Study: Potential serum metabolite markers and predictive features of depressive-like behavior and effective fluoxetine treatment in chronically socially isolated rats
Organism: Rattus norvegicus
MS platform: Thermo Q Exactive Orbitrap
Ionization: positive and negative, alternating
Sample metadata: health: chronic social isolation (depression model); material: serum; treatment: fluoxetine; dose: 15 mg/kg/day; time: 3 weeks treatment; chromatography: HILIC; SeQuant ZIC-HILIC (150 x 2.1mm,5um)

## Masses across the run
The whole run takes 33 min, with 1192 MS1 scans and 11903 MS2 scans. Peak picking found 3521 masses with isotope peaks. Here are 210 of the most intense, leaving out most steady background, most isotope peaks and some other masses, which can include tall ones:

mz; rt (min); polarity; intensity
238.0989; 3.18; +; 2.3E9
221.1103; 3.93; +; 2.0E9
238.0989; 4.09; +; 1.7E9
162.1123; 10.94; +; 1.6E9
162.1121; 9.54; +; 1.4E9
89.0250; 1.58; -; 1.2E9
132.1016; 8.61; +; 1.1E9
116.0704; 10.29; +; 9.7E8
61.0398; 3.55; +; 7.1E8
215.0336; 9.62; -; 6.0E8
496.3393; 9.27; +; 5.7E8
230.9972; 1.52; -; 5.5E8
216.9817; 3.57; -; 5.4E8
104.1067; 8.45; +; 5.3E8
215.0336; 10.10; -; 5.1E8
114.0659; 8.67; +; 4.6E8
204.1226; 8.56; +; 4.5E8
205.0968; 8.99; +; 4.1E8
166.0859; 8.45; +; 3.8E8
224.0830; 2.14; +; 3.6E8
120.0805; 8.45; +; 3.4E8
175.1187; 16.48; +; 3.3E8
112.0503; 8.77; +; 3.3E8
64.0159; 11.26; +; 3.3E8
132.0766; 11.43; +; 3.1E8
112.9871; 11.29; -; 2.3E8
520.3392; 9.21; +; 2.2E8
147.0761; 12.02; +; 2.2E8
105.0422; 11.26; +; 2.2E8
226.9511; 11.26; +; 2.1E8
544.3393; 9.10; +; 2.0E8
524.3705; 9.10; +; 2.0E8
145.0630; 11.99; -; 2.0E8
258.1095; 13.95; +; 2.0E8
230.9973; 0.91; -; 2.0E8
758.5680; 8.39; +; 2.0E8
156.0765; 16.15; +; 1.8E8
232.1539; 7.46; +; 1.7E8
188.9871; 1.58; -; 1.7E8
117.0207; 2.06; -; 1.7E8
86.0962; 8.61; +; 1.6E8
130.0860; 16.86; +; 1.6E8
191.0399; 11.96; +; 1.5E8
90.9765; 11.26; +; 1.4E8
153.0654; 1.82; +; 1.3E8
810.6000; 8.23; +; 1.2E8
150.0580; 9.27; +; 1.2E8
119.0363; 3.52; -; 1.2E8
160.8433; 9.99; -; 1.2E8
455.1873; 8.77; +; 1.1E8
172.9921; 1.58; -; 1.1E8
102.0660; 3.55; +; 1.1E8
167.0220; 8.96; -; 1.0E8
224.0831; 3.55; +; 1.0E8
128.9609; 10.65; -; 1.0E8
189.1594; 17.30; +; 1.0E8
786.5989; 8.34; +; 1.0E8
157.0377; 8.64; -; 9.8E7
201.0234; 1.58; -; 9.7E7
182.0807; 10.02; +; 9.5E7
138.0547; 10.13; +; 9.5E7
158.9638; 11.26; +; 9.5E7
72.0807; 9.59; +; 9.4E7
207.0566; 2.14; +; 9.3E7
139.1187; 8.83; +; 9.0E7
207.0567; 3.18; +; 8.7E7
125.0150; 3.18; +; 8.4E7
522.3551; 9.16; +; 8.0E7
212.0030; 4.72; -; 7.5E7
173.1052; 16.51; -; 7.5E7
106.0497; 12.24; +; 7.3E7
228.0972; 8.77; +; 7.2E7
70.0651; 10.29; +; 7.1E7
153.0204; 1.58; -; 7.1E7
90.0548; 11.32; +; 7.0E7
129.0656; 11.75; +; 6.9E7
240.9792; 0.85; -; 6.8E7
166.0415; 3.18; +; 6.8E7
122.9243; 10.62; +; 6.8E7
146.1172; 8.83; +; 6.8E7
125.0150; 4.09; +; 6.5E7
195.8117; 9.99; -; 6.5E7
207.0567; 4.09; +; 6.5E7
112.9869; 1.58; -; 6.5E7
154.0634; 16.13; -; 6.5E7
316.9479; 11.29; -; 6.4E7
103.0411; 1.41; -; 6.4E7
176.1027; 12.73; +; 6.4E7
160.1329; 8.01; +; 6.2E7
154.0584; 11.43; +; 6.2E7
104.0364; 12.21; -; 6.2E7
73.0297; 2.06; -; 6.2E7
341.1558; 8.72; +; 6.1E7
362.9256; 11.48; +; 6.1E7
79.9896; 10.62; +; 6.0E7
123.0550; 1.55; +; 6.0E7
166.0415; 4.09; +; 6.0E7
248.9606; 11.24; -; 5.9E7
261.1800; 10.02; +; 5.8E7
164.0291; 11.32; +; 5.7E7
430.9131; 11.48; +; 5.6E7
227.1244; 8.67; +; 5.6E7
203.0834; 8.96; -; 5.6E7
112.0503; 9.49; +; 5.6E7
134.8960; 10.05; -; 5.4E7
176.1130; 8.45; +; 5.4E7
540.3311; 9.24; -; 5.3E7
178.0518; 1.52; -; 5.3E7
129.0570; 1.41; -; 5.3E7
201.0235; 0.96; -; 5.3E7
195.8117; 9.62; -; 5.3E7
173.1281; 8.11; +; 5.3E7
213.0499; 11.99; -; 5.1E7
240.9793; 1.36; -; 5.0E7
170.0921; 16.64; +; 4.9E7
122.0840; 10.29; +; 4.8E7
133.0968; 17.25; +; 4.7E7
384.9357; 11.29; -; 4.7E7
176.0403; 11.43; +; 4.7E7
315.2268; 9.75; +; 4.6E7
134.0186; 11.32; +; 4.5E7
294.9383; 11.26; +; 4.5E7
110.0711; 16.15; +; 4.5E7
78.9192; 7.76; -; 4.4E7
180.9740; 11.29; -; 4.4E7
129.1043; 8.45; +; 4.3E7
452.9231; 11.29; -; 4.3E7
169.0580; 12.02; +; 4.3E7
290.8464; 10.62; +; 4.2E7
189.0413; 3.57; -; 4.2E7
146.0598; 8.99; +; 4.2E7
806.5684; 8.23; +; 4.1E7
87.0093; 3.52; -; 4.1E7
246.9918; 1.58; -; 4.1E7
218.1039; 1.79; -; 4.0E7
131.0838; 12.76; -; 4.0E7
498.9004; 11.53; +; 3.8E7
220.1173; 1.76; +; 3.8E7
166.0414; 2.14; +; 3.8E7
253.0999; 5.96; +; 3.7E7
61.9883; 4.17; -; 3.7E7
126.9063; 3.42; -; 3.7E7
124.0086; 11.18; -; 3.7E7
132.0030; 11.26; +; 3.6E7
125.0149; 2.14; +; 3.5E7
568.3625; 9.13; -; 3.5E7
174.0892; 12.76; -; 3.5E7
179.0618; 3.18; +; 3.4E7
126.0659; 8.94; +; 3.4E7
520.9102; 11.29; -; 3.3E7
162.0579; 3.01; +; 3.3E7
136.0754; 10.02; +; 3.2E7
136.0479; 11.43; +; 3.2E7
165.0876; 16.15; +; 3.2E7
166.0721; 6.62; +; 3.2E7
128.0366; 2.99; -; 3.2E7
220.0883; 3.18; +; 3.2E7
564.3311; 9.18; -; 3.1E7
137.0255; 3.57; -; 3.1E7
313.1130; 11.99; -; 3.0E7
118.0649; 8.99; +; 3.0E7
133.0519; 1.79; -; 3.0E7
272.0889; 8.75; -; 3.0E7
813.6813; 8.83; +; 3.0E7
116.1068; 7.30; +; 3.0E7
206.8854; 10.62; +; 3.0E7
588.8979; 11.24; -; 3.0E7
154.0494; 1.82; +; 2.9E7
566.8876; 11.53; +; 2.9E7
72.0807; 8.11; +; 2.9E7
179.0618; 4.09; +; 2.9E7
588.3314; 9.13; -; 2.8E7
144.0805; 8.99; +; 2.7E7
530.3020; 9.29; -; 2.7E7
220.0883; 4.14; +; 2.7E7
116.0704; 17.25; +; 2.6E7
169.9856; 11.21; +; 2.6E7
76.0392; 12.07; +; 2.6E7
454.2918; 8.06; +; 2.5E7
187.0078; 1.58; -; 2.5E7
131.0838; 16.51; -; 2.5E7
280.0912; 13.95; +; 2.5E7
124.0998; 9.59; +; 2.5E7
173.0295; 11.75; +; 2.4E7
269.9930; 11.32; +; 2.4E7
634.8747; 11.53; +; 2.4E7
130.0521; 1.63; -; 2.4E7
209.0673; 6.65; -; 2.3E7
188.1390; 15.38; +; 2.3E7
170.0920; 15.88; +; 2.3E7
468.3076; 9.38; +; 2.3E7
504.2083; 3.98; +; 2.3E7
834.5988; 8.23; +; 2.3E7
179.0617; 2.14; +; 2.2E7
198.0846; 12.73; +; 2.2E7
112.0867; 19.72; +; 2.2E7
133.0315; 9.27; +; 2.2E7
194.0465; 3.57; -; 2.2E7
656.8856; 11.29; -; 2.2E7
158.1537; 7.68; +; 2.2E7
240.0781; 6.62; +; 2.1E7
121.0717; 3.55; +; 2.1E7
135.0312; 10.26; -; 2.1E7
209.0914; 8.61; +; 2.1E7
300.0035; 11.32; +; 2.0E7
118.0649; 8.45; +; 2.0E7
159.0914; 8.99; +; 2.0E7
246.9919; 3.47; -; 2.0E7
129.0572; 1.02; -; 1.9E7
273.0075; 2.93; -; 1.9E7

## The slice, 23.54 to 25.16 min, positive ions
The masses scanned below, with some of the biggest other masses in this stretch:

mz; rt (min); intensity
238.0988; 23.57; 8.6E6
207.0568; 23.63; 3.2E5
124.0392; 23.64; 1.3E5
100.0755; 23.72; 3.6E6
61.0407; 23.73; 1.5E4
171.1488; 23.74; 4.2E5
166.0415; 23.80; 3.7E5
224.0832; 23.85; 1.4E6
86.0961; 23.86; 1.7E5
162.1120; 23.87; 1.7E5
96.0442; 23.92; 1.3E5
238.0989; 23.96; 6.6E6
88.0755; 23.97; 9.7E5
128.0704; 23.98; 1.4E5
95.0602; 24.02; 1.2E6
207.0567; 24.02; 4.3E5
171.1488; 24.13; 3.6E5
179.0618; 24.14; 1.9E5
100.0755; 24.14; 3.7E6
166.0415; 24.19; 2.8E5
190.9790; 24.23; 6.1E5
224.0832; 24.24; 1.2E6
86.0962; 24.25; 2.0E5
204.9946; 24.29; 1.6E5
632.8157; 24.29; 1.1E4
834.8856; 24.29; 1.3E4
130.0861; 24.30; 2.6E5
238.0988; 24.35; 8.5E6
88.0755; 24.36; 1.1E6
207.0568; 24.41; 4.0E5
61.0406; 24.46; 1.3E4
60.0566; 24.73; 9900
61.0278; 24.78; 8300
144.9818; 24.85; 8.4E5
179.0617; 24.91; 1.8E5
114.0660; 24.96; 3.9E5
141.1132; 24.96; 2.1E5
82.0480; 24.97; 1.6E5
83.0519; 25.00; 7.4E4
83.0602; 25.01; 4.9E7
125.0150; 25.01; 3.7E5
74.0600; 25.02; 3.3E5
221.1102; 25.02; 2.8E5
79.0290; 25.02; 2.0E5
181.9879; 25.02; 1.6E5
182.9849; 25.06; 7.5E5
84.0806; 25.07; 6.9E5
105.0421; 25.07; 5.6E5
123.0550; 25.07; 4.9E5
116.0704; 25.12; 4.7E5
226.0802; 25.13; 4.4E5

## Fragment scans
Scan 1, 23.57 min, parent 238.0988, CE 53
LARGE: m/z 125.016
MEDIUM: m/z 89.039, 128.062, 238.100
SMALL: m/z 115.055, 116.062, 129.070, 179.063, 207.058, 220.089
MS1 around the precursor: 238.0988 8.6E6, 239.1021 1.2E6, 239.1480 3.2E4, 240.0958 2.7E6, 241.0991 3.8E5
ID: Characteristic ions: 125.016 chlorobenzyl. C13H16ClNO, seen as [M+H]+. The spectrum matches Ketamine, C1CCC(=O)C(NC)(c2ccccc2Cl)C1 (MSI level 2).

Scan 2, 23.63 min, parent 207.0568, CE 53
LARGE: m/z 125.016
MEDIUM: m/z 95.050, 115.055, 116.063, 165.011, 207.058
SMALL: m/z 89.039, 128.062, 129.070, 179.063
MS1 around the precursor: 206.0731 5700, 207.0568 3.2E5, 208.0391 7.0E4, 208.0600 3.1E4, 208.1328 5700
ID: Fragment formulas: 165.011 C9H6ClO+, 129.070 C10H9+, 125.016 C7H6Cl+, 115.055 C9H7+, 95.050 C6H7O+, 89.039 C7H5+. The ion is C12H12ClO+. Estimated probability 0.99.

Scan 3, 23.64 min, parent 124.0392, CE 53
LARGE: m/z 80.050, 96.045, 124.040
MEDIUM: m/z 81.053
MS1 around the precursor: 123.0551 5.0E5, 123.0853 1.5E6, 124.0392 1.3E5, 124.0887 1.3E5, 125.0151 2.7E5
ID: Fragment formulas: 96.045 C5H6NO+, 80.050 C5H6N+. Likely formula C6H5NO2 ([M+H]+, ion C6H6NO2+). Estimated probability 0.98.
Chance of each structure for C6H5NO2 [M+H]+:
nicotinic acid, O=C(O)c1cccnc1 0.32
Isonicotinic acid, O=C(O)c1ccncc1 0.18
something else 0.50

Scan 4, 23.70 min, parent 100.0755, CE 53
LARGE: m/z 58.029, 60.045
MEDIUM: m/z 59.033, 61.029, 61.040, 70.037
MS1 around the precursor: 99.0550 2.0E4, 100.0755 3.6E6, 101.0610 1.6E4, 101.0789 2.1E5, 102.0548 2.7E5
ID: Peaks explained: 60.045 C2H6NO+, 58.029 C2H4NO+. The ion is C5H10NO+. Estimated probability 1.00.

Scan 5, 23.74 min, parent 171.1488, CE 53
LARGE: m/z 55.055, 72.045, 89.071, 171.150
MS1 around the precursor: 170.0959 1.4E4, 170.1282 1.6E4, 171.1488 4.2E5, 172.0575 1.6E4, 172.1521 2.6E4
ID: Likely formula C9H18N2O ([M+H]+, ion C9H19N2O+). Estimated probability 0.98.
Chance of each structure for C9H18N2O [M+H]+:
3-Cyclohexyl-1,1-dimethylurea, CN(C)C(=O)NC1CCCCC1 0.33
N,N,4,4,6-pentamethyl-5,6-dihydro-1,3-oxazin-2-amine, CC1CC(C)(C)N=C(N(C)C)O1 0.05
something else 0.62

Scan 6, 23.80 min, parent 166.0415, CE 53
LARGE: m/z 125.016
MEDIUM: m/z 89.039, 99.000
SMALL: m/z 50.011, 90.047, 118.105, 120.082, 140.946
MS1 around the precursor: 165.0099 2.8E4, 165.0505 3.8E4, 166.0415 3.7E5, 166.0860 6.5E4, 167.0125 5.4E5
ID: Fragments: 125.016 C7H6Cl+, 99.000 C5H4Cl+, 89.039 C7H5+. The ion is C9H9ClN+. Estimated probability 0.99. Class: Benzene and substituted derivatives.

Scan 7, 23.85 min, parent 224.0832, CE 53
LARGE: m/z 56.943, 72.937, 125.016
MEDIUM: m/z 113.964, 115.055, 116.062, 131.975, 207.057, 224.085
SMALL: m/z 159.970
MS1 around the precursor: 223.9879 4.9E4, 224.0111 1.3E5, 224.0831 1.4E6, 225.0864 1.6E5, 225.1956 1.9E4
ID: Fragments: 207.057 C12H12ClO+, 125.016 C7H6Cl+, 115.055 C9H7+. The ion is C12H15ClNO+. Estimated probability 1.00. Class: Benzene and substituted derivatives.

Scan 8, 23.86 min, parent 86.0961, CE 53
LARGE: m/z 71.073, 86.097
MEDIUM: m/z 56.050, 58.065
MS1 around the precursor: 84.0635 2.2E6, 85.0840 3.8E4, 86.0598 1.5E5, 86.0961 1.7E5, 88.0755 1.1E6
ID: Peaks explained: 58.065 C3H8N+, 56.050 C3H6N+. The ion is C5H12N+. Estimated probability 1.00. Class: Organonitrogen compounds.

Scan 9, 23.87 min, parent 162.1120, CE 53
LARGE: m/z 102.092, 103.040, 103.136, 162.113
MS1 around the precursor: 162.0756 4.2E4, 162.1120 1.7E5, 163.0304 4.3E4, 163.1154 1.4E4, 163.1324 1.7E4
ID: Assigned product ions: 103.040 C4H7O3+, 102.092 C5H12NO+. The ion is C7H16NO3+. Estimated probability 1.00.

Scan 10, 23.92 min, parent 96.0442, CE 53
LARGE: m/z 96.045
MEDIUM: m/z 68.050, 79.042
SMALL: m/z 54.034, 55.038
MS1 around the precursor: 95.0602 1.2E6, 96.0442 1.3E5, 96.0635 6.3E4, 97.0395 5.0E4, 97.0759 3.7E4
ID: Peaks explained: 68.050 C4H6N+, 54.034 C3H4N+. The ion is C5H6NO+. May be an in-source fragment. Estimated probability 1.00.

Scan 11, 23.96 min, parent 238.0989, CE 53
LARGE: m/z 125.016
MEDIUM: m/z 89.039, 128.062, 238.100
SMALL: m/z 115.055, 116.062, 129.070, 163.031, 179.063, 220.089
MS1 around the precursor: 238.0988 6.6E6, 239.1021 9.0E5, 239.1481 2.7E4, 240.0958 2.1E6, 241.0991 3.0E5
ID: Diagnostic: 125.016 chlorobenzyl. Putatively Ketamine (C13H16ClNO, [M+H]+): C1CCCC(NC)(c2ccccc2Cl)C1=O

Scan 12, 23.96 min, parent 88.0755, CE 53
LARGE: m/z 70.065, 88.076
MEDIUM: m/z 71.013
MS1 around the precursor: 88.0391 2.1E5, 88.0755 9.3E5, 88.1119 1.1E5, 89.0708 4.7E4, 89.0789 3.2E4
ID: Likely formula C4H9NO ([M+H]+, ion C4H10NO+). Estimated probability 0.93.
Chance of each structure for C4H9NO [M+H]+:
2-(1-Aziridinyl)ethanol, OCCN1CC1 0.17
pyrrolidin-3-ol, OC1CCNC1 0.06
Morpholine, C1COCCN1 0.06
3-aminobutan-2-one, CC(=O)C(C)N 0.04
something else 0.67

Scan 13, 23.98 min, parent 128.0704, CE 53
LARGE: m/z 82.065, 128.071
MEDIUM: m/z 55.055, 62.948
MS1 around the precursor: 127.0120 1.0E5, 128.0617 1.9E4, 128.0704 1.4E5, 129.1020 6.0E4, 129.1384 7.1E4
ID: The ion is C6H10NO2+. Estimated probability 0.98.
Chance of each structure for C6H9NO2 [M+H]+:
2,3,4,5-tetrahydropyridine-2-carboxylic acid, O=C(O)C1CCCC=N1 0.24
4-Methylene-proline, C=C1CNC(C(=O)O)C1 0.11
[(2R)-4-methylidenepyrrolidin-2-yl] formate, C=C1CNC(OC=O)C1 0.05
Baikiain, O=C(O)C1CC=CCN1 0.04
something else 0.56

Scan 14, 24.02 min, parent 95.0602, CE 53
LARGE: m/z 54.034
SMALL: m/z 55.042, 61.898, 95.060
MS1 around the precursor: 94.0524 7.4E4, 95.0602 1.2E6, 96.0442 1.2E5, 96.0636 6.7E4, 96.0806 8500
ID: The ion is C5H7N2+. Estimated probability 0.97.

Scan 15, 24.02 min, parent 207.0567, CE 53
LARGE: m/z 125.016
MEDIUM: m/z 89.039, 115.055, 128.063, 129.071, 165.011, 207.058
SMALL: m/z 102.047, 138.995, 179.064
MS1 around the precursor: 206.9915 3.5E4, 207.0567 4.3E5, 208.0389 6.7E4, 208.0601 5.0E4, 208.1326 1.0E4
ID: The ion is C12H12ClO+. Estimated probability 0.99.

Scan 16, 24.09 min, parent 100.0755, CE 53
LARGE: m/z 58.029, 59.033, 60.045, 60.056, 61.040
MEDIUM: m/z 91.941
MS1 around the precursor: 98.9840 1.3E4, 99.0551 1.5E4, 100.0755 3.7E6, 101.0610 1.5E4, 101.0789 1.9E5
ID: Peaks explained: 60.045 C2H6NO+, 58.029 C2H4NO+. The ion is C5H10NO+. Estimated probability 1.00.

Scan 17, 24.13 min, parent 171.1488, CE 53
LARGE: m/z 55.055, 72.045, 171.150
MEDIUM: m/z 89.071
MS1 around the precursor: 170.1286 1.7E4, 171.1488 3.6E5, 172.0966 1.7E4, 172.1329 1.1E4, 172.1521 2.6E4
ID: Assigned product ions: 89.071 C3H9N2O+, 72.045 C3H6NO+, 55.055 C4H7+. Likely formula C9H18N2O ([M+H]+, ion C9H19N2O+). Estimated probability 0.98.
Chance of each structure for C9H18N2O [M+H]+:
3-Cyclohexyl-1,1-dimethylurea, CN(C)C(=O)NC1CCCCC1 0.33
N,N,4,4,6-pentamethyl-5,6-dihydro-1,3-oxazin-2-amine, CC1CC(C)(C)N=C(N(C)C)O1 0.05
something else 0.62

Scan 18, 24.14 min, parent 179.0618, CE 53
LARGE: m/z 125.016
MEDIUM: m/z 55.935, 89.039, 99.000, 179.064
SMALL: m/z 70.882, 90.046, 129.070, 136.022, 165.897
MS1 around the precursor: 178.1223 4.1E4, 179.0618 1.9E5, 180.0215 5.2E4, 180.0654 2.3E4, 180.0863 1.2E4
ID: Peaks explained: 129.070 C10H9+, 125.016 C7H6Cl+, 99.000 C5H4Cl+, 89.039 C7H5+. The ion is C11H12Cl+. Estimated probability 0.99.

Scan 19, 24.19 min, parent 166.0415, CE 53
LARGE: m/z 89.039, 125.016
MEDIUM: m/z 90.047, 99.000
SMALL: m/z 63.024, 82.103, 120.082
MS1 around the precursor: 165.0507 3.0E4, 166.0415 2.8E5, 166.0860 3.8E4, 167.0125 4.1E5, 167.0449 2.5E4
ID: Fragments: 125.016 C7H6Cl+, 99.000 C5H4Cl+, 89.039 C7H5+. The ion is C9H9ClN+. Estimated probability 0.99.

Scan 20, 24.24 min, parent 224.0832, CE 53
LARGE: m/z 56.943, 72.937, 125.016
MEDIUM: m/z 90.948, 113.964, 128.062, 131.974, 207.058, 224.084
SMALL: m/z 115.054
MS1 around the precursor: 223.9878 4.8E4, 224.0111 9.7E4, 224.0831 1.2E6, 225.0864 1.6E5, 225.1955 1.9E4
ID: Fragments: 207.058 C12H12ClO+, 125.016 C7H6Cl+. The ion is C12H15ClNO+. Estimated probability 1.00.

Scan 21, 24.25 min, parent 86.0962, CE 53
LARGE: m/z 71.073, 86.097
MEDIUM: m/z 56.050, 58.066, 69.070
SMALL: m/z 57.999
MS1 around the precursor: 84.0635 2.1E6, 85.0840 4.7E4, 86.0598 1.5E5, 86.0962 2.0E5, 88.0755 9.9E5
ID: Assigned ions: 69.070 C5H9+, 58.066 C3H8N+, 56.050 C3H6N+. The ion is C5H12N+. Estimated probability 1.00.

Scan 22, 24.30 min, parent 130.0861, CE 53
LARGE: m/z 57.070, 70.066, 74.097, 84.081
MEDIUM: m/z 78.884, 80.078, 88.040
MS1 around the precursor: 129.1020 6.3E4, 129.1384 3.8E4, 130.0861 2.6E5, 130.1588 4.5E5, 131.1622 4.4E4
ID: Peaks explained: 84.081 C5H10N+, 74.097 C4H12N+, 57.070 C4H9+. Likely formula C6H11NO2 ([M+H]+, ion C6H12NO2+). Estimated probability 0.91.
Chance of each structure for C6H11NO2 [M+H]+:
2-iminohexanoic acid, CCCCC(=N)C(=O)O 0.04
2-imino-3-methylpentanoic acid, CCC(C)C(=N)C(=O)O 0.04
Pipecolic acid, O=C(O)C1CCCCN1 0.03
something else 0.89

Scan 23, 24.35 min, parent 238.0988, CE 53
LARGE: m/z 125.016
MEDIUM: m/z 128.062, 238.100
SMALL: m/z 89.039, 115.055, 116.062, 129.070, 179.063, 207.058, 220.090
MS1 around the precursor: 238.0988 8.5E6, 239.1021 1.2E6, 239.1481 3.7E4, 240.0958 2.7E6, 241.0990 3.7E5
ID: Assigned ions: 129.070 C10H9+, 125.016 C7H6Cl+, 115.055 C9H7+, 89.039 C7H5+. C13H16ClNO, seen as [M+H]+. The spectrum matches Ketamine, CNC1(c2ccccc2Cl)CCCCC1=O (MSI level 2).

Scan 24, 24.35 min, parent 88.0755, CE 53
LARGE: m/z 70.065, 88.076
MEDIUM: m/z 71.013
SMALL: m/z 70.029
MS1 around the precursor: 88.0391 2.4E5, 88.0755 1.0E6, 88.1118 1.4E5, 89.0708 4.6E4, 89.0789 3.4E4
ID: Likely formula C4H9NO ([M+H]+, ion C4H10NO+). Estimated probability 0.93.
Chance of each structure for C4H9NO [M+H]+:
2-(1-Aziridinyl)ethanol, OCCN1CC1 0.17
pyrrolidin-3-ol, OC1CCNC1 0.06
Morpholine, C1COCCN1 0.06
3-aminobutan-2-one, CC(=O)C(C)N 0.04
something else 0.67

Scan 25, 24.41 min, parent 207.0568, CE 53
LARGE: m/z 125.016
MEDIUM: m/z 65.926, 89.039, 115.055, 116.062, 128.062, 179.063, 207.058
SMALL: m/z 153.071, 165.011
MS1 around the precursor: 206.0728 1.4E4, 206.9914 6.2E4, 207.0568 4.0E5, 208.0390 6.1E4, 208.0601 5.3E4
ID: Fragment formulas: 125.016 C7H6Cl+, 115.055 C9H7+. The ion is C12H12ClO+. Estimated probability 0.99.

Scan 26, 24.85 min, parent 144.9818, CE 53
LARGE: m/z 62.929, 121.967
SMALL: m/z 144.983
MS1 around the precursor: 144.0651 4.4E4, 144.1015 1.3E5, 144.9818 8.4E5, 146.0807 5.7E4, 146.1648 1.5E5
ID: Reads as inorganic or metal-containing ion. This scan alone may not settle the call. Estimated probability 0.78.

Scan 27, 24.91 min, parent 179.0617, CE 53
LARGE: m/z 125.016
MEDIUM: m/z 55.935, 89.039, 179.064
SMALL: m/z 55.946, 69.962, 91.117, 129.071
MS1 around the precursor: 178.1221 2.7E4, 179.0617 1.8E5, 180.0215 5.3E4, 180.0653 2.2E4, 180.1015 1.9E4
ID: Best ion formula, uncertain: C11H12Cl+. Estimated probability 0.69.
Chance of each structure for C11H13ClO [M+H-H2O]+:
1-(4-chlorophenyl)cyclopentan-1-ol, OC1(c2ccc(Cl)cc2)CCCC1 0.13
1-(2-chlorophenyl)cyclopentan-1-ol, OC1(c2ccccc2Cl)CCCC1 0.06
something else 0.81

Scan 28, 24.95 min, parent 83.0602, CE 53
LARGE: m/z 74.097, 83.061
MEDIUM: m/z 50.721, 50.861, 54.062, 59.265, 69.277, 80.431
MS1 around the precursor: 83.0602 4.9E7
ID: The ion is C4H7N2+. This scan alone may not settle the call. Much of the strong signal is not assigned to this ion.

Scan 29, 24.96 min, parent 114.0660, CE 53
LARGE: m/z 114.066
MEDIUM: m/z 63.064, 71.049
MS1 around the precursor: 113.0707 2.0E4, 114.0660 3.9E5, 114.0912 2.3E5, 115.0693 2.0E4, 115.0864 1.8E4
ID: Best ion formula, uncertain: C4H8N3O+. This scan alone may not settle the call.

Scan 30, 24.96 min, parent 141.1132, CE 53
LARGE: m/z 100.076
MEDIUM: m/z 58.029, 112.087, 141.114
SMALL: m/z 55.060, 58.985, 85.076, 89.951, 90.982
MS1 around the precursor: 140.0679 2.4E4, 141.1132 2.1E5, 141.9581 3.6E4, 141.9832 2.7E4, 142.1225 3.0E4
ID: Fragment formulas: 112.087 C5H10N3+, 85.076 C4H9N2+. The ion is C6H13N4+. Much of the strong signal is not assigned to this ion.

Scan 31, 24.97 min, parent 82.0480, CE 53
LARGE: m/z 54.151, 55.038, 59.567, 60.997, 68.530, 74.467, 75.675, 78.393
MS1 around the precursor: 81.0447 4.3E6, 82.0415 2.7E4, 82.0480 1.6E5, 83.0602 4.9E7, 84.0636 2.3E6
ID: The ion is C4H5N2+. What was isolated is the M+1 isotope of that ion.

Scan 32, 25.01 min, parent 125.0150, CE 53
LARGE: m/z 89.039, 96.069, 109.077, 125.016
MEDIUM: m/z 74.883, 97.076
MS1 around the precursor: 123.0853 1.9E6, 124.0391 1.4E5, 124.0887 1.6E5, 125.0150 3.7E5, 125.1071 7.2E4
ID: The ion is C7H6Cl+. May be an in-source fragment.

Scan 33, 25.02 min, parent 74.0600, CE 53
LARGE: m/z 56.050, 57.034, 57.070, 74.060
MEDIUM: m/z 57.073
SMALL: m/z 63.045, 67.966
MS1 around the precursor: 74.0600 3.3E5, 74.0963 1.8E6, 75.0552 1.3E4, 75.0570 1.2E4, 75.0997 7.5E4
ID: Best ion formula, uncertain: C3H8NO+. The call may need more than this one scan. The spectrum may be mixed.

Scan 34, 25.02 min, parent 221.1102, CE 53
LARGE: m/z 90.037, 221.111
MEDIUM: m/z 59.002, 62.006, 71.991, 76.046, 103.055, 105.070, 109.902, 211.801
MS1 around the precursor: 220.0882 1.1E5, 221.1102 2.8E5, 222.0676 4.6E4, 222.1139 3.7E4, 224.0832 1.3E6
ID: Tentatively Xylazine, Cc1cccc(C)c1NC1=NCCCS1 (C12H16N2S, [M+H]+). Estimated probability 0.67.
Chance of each structure for C12H16N2S [M+H]+:
Xylazine, Cc1cccc(C)c1NC1=NCCCS1 0.67
something else 0.33

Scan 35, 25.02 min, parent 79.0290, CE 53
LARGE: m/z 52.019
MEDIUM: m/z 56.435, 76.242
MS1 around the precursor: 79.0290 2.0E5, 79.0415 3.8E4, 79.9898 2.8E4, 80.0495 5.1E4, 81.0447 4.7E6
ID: Likely formula C4H2N2 ([M+H]+, ion C4H3N2+). This scan alone may not settle the call. Estimated probability 0.88.
Chance of each structure for C4H2N2 [M+H]+:
fumaronitrile, N#CC=CC#N 0.38
2-methylidenepropanedinitrile, C=C(C#N)C#N 0.05
something else 0.57

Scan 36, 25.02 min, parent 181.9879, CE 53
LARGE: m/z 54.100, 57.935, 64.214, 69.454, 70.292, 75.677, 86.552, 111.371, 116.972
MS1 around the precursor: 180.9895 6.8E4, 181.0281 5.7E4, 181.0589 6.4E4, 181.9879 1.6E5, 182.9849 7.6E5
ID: Reads as inorganic or metal-containing ion. This scan alone may not settle the call. Estimated probability 0.78.

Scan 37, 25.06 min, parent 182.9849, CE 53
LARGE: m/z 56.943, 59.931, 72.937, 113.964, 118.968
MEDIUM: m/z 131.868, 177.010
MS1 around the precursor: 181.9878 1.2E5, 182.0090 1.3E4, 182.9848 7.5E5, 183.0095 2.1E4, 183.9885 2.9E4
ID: Reads as inorganic or metal-containing ion. Estimated probability 0.80.

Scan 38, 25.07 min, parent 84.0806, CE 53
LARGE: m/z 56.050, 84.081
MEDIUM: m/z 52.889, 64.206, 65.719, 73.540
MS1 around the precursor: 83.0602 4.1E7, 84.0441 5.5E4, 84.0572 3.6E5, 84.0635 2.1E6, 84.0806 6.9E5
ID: The ion is C5H10N+. This scan alone may not settle the call. The spectrum may be mixed.

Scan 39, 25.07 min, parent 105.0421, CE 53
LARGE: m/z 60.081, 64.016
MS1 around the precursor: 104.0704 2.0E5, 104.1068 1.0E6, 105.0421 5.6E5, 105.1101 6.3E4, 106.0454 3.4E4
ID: The ion is C4H6N2Na+. Another ion of the same compound would help confirm this. Estimated probability 0.98.

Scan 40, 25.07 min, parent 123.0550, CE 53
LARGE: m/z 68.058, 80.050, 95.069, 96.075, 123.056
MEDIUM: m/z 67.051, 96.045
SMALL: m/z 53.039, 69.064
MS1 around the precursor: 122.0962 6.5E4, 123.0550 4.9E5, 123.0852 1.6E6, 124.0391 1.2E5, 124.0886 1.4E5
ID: Assigned product ions: 96.045 C5H6NO+, 80.050 C5H6N+, 53.039 C4H5+. The ion is C6H7N2O+. The spectrum may be mixed.

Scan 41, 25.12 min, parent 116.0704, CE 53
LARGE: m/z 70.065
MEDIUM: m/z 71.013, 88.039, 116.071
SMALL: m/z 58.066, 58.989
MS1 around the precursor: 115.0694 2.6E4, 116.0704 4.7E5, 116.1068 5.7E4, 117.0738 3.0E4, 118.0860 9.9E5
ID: Peaks explained: 88.039 C3H6NO2+, 71.013 C3H3O2+, 70.065 C4H8N+, 58.066 C3H8N+. Tentatively Proline, O=C(O)C1CCCN1 (C5H9NO2, [M+H]+). Estimated probability 0.59.
Chance of each structure for C5H9NO2 [M+H]+:
Proline, O=C(O)C1CCCN1 0.59
something else 0.41

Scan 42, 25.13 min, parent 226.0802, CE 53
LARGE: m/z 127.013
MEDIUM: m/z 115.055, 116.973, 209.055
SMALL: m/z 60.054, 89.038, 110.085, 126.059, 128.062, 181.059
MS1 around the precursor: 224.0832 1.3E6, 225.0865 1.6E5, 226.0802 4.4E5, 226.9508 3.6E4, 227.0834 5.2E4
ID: The ion is C12H15ClNO+. What was isolated is the M+2 isotope of that ion.

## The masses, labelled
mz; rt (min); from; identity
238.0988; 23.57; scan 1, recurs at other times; putatively Ketamine, C13H16ClNO [M+H]+ (perhaps background, or a peak's tail)
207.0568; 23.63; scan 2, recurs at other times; C12H12ClO+ (perhaps background, or a peak's tail)
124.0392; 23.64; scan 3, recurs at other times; probably C6H5NO2 [M+H]+ (perhaps background, or a peak's tail)
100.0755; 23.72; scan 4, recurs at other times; C5H10NO+ (perhaps background, or a peak's tail)
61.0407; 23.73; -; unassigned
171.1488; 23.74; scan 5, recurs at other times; probably C9H18N2O [M+H]+ (perhaps background, or a peak's tail)
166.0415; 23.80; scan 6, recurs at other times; C9H9ClN+ (perhaps background, or a peak's tail)
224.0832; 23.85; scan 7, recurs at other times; C12H15ClNO+ (perhaps background, or a peak's tail)
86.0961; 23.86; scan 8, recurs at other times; C5H12N+ (perhaps background, or a peak's tail)
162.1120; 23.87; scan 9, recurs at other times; C7H16NO3+ (perhaps background, or a peak's tail)
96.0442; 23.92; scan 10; C5H6NO+
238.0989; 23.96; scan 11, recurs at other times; putatively Ketamine, C13H16ClNO [M+H]+ (perhaps background, or a peak's tail)
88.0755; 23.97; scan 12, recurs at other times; probably C4H9NO [M+H]+ (perhaps background, or a peak's tail)
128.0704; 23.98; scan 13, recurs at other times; C6H10NO2+ (perhaps background, or a peak's tail)
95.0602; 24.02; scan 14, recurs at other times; C5H7N2+ (perhaps background, or a peak's tail)
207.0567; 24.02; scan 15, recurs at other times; C12H12ClO+ (perhaps background, or a peak's tail)
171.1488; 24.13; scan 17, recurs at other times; probably C9H18N2O [M+H]+ (perhaps background, or a peak's tail)
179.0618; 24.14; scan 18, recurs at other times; C11H12Cl+ (perhaps background, or a peak's tail)
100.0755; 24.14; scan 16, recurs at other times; C5H10NO+ (perhaps background, or a peak's tail)
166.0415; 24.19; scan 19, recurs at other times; C9H9ClN+ (perhaps background, or a peak's tail)
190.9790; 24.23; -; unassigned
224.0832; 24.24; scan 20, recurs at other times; C12H15ClNO+ (perhaps background, or a peak's tail)
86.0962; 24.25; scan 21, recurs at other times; C5H12N+ (perhaps background, or a peak's tail)
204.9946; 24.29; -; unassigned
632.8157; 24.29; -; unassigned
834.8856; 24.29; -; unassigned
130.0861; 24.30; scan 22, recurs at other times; probably C6H11NO2 [M+H]+ (perhaps background, or a peak's tail)
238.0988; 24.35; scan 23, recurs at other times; putatively Ketamine, C13H16ClNO [M+H]+ (perhaps background, or a peak's tail)
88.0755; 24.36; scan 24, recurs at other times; probably C4H9NO [M+H]+ (perhaps background, or a peak's tail)
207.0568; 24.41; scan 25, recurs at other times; C12H12ClO+ (perhaps background, or a peak's tail)
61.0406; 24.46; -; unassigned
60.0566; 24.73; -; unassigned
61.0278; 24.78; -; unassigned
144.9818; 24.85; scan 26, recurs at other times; probably an inorganic or metal-containing ion (perhaps background, or a peak's tail)
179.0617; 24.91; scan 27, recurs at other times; tentatively C11H12Cl+ (perhaps background, or a peak's tail)
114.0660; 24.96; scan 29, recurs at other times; tentatively C4H8N3O+ (perhaps background, or a peak's tail)
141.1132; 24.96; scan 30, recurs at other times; probably C6H13N4+ (the spectrum may be mixed) (perhaps background, or a peak's tail)
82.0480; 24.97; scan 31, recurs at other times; perhaps an isotope peak of C4H5N2+ (perhaps background, or a peak's tail)
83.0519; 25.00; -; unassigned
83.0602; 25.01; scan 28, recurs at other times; probably C4H7N2+ (the spectrum may be mixed) (perhaps background, or a peak's tail)
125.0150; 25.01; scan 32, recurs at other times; probably C7H6Cl+ (perhaps background, or a peak's tail)
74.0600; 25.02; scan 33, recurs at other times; tentatively C3H8NO+ (the spectrum may be mixed) (perhaps background, or a peak's tail)
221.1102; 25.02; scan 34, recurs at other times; tentatively Xylazine, C12H16N2S [M+H]+ (perhaps background, or a peak's tail)
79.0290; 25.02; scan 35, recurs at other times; probably C4H2N2 [M+H]+ (perhaps background, or a peak's tail)
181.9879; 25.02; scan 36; probably an inorganic or metal-containing ion
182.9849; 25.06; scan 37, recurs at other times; probably an inorganic or metal-containing ion (perhaps background, or a peak's tail)
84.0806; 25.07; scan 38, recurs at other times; probably C5H10N+ (the spectrum may be mixed) (perhaps background, or a peak's tail)
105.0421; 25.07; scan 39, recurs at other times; probably C4H6N2Na+ (perhaps background, or a peak's tail)
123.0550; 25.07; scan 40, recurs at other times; probably C6H7N2O+ (the spectrum may be mixed) (perhaps background, or a peak's tail)
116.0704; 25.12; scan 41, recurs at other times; tentatively Proline, C5H9NO2 [M+H]+ (perhaps background, or a peak's tail)
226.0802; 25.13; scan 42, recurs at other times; perhaps an isotope peak of C12H15ClNO+ (perhaps background, or a peak's tail)